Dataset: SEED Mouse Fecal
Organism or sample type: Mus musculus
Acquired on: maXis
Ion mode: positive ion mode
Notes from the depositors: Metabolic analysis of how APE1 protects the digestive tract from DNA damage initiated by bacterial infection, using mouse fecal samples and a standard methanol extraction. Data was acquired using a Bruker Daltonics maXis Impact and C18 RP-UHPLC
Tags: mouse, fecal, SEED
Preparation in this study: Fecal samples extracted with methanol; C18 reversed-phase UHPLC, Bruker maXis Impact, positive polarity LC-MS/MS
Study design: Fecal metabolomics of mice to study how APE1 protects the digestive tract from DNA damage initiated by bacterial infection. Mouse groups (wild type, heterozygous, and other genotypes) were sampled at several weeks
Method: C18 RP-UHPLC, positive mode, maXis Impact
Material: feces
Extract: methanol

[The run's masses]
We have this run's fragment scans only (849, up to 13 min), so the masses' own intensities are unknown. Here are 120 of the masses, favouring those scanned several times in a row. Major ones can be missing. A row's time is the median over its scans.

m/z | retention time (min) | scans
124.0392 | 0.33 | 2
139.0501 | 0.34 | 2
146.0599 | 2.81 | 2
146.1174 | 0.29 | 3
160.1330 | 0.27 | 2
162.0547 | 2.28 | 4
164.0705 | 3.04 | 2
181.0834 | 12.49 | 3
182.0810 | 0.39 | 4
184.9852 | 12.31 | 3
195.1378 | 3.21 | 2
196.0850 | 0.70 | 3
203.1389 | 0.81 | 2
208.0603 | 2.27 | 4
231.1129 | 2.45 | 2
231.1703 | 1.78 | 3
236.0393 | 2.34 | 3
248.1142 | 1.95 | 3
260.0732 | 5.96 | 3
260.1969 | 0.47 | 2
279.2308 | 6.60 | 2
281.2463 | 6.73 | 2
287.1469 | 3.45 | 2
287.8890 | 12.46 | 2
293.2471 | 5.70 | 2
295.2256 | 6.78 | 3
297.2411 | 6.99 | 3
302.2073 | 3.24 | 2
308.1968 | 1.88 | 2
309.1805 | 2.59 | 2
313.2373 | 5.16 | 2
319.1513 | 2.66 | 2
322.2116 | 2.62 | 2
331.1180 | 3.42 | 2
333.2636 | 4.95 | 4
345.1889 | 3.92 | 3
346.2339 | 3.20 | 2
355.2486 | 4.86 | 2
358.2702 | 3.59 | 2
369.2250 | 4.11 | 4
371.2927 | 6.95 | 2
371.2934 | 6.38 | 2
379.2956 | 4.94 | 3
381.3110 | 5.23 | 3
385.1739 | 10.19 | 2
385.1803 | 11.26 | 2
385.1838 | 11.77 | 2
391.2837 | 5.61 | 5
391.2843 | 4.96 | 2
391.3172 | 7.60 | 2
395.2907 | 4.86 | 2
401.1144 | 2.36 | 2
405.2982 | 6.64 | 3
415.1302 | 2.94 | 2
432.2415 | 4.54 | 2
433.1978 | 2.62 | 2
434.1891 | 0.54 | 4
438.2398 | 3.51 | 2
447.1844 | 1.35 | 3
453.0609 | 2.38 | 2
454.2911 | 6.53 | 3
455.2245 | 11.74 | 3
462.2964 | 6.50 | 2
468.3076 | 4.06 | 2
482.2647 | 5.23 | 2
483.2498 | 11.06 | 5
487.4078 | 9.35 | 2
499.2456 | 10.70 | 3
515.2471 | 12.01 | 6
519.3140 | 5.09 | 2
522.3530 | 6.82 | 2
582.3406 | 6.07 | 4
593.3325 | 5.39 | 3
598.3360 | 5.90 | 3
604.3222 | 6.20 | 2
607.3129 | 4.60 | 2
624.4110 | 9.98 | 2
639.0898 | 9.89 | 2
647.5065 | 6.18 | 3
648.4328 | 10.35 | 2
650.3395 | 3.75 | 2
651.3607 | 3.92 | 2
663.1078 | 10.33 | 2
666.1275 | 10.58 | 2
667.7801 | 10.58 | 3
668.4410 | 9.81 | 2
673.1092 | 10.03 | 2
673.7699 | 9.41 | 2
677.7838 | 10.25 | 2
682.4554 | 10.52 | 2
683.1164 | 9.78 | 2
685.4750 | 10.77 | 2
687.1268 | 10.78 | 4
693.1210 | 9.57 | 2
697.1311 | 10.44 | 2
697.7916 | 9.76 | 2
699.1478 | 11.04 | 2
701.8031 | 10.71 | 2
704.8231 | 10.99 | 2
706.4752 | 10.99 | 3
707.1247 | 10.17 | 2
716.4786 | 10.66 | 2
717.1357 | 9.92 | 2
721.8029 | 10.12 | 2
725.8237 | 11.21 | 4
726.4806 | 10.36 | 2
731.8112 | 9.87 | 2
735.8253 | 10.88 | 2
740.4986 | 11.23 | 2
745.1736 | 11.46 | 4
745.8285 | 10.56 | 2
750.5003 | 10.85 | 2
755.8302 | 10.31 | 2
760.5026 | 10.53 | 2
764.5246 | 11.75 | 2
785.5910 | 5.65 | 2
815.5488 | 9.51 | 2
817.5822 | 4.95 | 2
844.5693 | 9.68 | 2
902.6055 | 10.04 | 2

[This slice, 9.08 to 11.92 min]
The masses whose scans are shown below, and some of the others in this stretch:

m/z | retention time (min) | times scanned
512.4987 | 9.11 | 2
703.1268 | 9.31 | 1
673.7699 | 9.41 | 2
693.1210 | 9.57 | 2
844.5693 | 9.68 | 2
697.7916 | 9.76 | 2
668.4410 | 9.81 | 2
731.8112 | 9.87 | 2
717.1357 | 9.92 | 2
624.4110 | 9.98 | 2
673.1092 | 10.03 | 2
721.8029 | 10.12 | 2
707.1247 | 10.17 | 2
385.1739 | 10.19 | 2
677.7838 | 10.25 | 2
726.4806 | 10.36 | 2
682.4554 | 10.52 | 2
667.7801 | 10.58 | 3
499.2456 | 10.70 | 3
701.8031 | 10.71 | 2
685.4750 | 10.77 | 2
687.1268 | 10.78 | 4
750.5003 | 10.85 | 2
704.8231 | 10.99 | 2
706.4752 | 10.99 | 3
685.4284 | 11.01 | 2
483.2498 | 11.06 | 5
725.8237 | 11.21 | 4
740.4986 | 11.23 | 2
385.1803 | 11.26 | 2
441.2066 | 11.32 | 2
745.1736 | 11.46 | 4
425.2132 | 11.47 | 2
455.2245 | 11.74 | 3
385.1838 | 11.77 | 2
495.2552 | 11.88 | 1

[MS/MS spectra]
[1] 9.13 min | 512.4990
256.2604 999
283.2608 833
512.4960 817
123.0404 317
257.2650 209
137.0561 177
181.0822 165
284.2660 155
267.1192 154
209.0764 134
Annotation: Not annotated.

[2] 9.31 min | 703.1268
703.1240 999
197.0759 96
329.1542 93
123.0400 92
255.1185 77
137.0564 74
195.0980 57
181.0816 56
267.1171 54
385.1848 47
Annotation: Ion C26H30F3O19+; neutral C26H29F3O19, RDBE 11; structure open.
Peak formulas, by exact mass: 137.0564 C6H8F3+; 703.1240 precursor

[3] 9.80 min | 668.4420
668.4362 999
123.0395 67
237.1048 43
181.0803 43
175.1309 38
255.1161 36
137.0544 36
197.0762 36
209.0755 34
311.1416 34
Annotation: Unassigned.

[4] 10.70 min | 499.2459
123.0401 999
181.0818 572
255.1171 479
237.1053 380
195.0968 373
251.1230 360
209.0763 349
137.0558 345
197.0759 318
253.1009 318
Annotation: Best ion formula, uncertain: C23H40NaO10+. A better scan would help confirm this. Confidence 0.70.
Peak formulas, by exact mass: 137.0558 C6H10NaO2+; 181.0818 C8H14NaO3+; 195.0968 C9H16NaO3+; 209.0763 C9H14NaO4+; 251.1230 C12H20NaO4+; 253.1009 C20H13+; 255.1171 C20H15+

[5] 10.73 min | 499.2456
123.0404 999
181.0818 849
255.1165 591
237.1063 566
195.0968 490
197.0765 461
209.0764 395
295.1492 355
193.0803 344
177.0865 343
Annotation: Best ion formula, uncertain: C23H40NaO10+. A better scan would help confirm this. Confidence 0.72.
Peak formulas, by exact mass: 177.0865 C9H14NaO2+; 181.0818 C8H14NaO3+; 197.0765 C8H14NaO4+; 209.0764 C9H14NaO4+; 255.1165 C20H15+; 295.1492 C14H24NaO5+

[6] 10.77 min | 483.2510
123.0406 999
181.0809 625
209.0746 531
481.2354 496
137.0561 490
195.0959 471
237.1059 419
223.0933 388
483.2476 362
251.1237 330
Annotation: Best ion formula, uncertain: C23H40NaO9+. A better scan would help confirm this.

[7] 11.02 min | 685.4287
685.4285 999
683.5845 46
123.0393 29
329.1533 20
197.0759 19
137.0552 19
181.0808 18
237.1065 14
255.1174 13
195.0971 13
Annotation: Best ion formula, uncertain: C42H63NaO4P+. Another ion of the same compound would help confirm this.

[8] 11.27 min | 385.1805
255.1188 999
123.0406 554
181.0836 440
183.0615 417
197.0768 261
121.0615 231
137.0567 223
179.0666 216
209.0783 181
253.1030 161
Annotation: Best ion formula, uncertain: C17H30NaO8+. Confidence 0.60.
Peak formulas, by exact mass: 121.0615 C6H10NaO+; 137.0567 C6H10NaO2+; 179.0666 C8H12NaO3+; 181.0836 C8H14NaO3+; 183.0615 C7H12NaO4+; 197.0768 C8H14NaO4+; 253.1030 C11H18NaO5+; 255.1188 C11H20NaO5+

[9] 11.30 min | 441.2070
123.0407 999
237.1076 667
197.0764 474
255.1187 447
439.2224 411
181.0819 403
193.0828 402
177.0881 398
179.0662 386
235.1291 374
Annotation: Ion C20H34NaO9+, likely [M+Na]+ of C20H34O9; structure open. A better scan would help confirm this. Confidence 0.79.
Peak formulas, by exact mass: 177.0881 C9H14NaO2+; 179.0662 C8H12NaO3+; 181.0819 C8H14NaO3+; 193.0828 C9H14NaO3+; 197.0764 C8H14NaO4+; 235.1291 C12H20NaO3+; 237.1076 C11H18NaO4+; 255.1187 C11H20NaO5+

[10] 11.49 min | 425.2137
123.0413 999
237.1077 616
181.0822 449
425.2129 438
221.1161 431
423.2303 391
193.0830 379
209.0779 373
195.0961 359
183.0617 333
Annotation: Ion C20H34NaO8+, likely [M+Na]+ of C20H34O8; structure open. Confidence 0.88.
Peak formulas, by exact mass: 181.0822 C8H14NaO3+; 183.0617 C7H12NaO4+; 193.0830 C9H14NaO3+; 209.0779 C9H14NaO4+; 237.1077 C11H18NaO4+; 425.2129 precursor

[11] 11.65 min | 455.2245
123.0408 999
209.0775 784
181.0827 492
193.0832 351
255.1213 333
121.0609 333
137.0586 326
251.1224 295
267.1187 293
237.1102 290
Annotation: Ion C21H36NaO9+, likely [M+Na]+ of C21H36O9; structure open. A better scan would help confirm this. Confidence 0.78.
Peak formulas, by exact mass: 121.0609 C6H10NaO+; 137.0586 C8H9O2+; 181.0827 C8H14NaO3+; 193.0832 C9H14NaO3+; 209.0775 C9H14NaO4+; 251.1224 C12H20NaO4+; 267.1187 C12H20NaO5+

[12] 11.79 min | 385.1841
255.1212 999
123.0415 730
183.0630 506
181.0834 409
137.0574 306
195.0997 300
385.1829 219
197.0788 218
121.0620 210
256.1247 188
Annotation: Best ion formula, uncertain: C17H30NaO8+. Confidence 0.60.
Peak formulas, by exact mass: 121.0620 C6H10NaO+; 137.0574 C6H10NaO2+; 181.0834 C8H14NaO3+; 385.1829 precursor

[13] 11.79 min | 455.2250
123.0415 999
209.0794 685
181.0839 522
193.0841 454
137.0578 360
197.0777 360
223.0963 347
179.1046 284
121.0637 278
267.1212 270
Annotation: Ion C21H36NaO9+, likely [M+Na]+ of C21H36O9; structure open. A better scan would help confirm this. Confidence 0.77.
Peak formulas, by exact mass: 121.0637 C8H9O+; 137.0578 C6H10NaO2+; 197.0777 C8H14NaO4+; 223.0963 C12H15O4+

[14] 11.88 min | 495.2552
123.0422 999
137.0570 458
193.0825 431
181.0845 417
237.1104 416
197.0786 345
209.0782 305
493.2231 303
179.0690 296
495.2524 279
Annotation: Formula candidates: C24H40NaO9+, score 0.13.

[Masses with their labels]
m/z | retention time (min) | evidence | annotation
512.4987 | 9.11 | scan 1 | not assigned
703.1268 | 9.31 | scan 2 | C26H30F3O19+
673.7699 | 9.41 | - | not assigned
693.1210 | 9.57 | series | probably a PEG-type polymer or detergent, one of a series 44.026 Da apart in neutral mass
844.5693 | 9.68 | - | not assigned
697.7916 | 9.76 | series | probably a PEG-type polymer or detergent, one of a series 44.026 Da apart in neutral mass
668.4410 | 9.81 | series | probably a PEG-type polymer or detergent, one of a series 44.026 Da apart in neutral mass
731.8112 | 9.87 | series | probably a PEG-type polymer or detergent, one of a series 44.026 Da apart in neutral mass
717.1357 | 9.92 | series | probably a PEG-type polymer or detergent, one of a series 44.026 Da apart in neutral mass
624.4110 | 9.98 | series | probably a PEG-type polymer or detergent, one of a series 44.026 Da apart in neutral mass
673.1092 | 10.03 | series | probably a PEG-type polymer or detergent, one of a series 44.026 Da apart in neutral mass
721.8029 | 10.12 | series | probably a PEG-type polymer or detergent, one of a series 44.026 Da apart in neutral mass
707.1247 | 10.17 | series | probably a PEG-type polymer or detergent, one of a series 44.026 Da apart in neutral mass
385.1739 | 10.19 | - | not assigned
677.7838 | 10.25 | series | probably a PEG-type polymer or detergent, one of a series 44.026 Da apart in neutral mass
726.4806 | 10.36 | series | probably a PEG-type polymer or detergent, one of a series 44.026 Da apart in neutral mass
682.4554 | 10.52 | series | probably a PEG-type polymer or detergent, one of a series 44.026 Da apart in neutral mass
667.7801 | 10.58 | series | probably a PEG-type polymer or detergent, one of a series 44.026 Da apart in neutral mass
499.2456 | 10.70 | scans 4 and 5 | tentatively C23H40NaO10+
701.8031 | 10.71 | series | probably a PEG-type polymer or detergent, one of a series 44.026 Da apart in neutral mass
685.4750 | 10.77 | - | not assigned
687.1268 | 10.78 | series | probably a PEG-type polymer or detergent, one of a series 44.026 Da apart in neutral mass
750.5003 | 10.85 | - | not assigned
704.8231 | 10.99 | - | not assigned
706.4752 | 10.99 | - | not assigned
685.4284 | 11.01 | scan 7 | tentatively C42H63NaO4P+
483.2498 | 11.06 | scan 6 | tentatively C23H40NaO9+
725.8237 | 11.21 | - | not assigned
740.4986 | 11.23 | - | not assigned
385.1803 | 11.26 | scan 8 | tentatively C17H30NaO8+
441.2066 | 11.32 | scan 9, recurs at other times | probably C20H34O9 [M+Na]+ (perhaps background, or a peak's tail)
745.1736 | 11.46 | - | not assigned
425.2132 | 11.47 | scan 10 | probably C20H34O8 [M+Na]+
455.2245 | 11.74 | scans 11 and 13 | probably C21H36O9 [M+Na]+
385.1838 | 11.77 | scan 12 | tentatively C17H30NaO8+
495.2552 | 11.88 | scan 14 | not assigned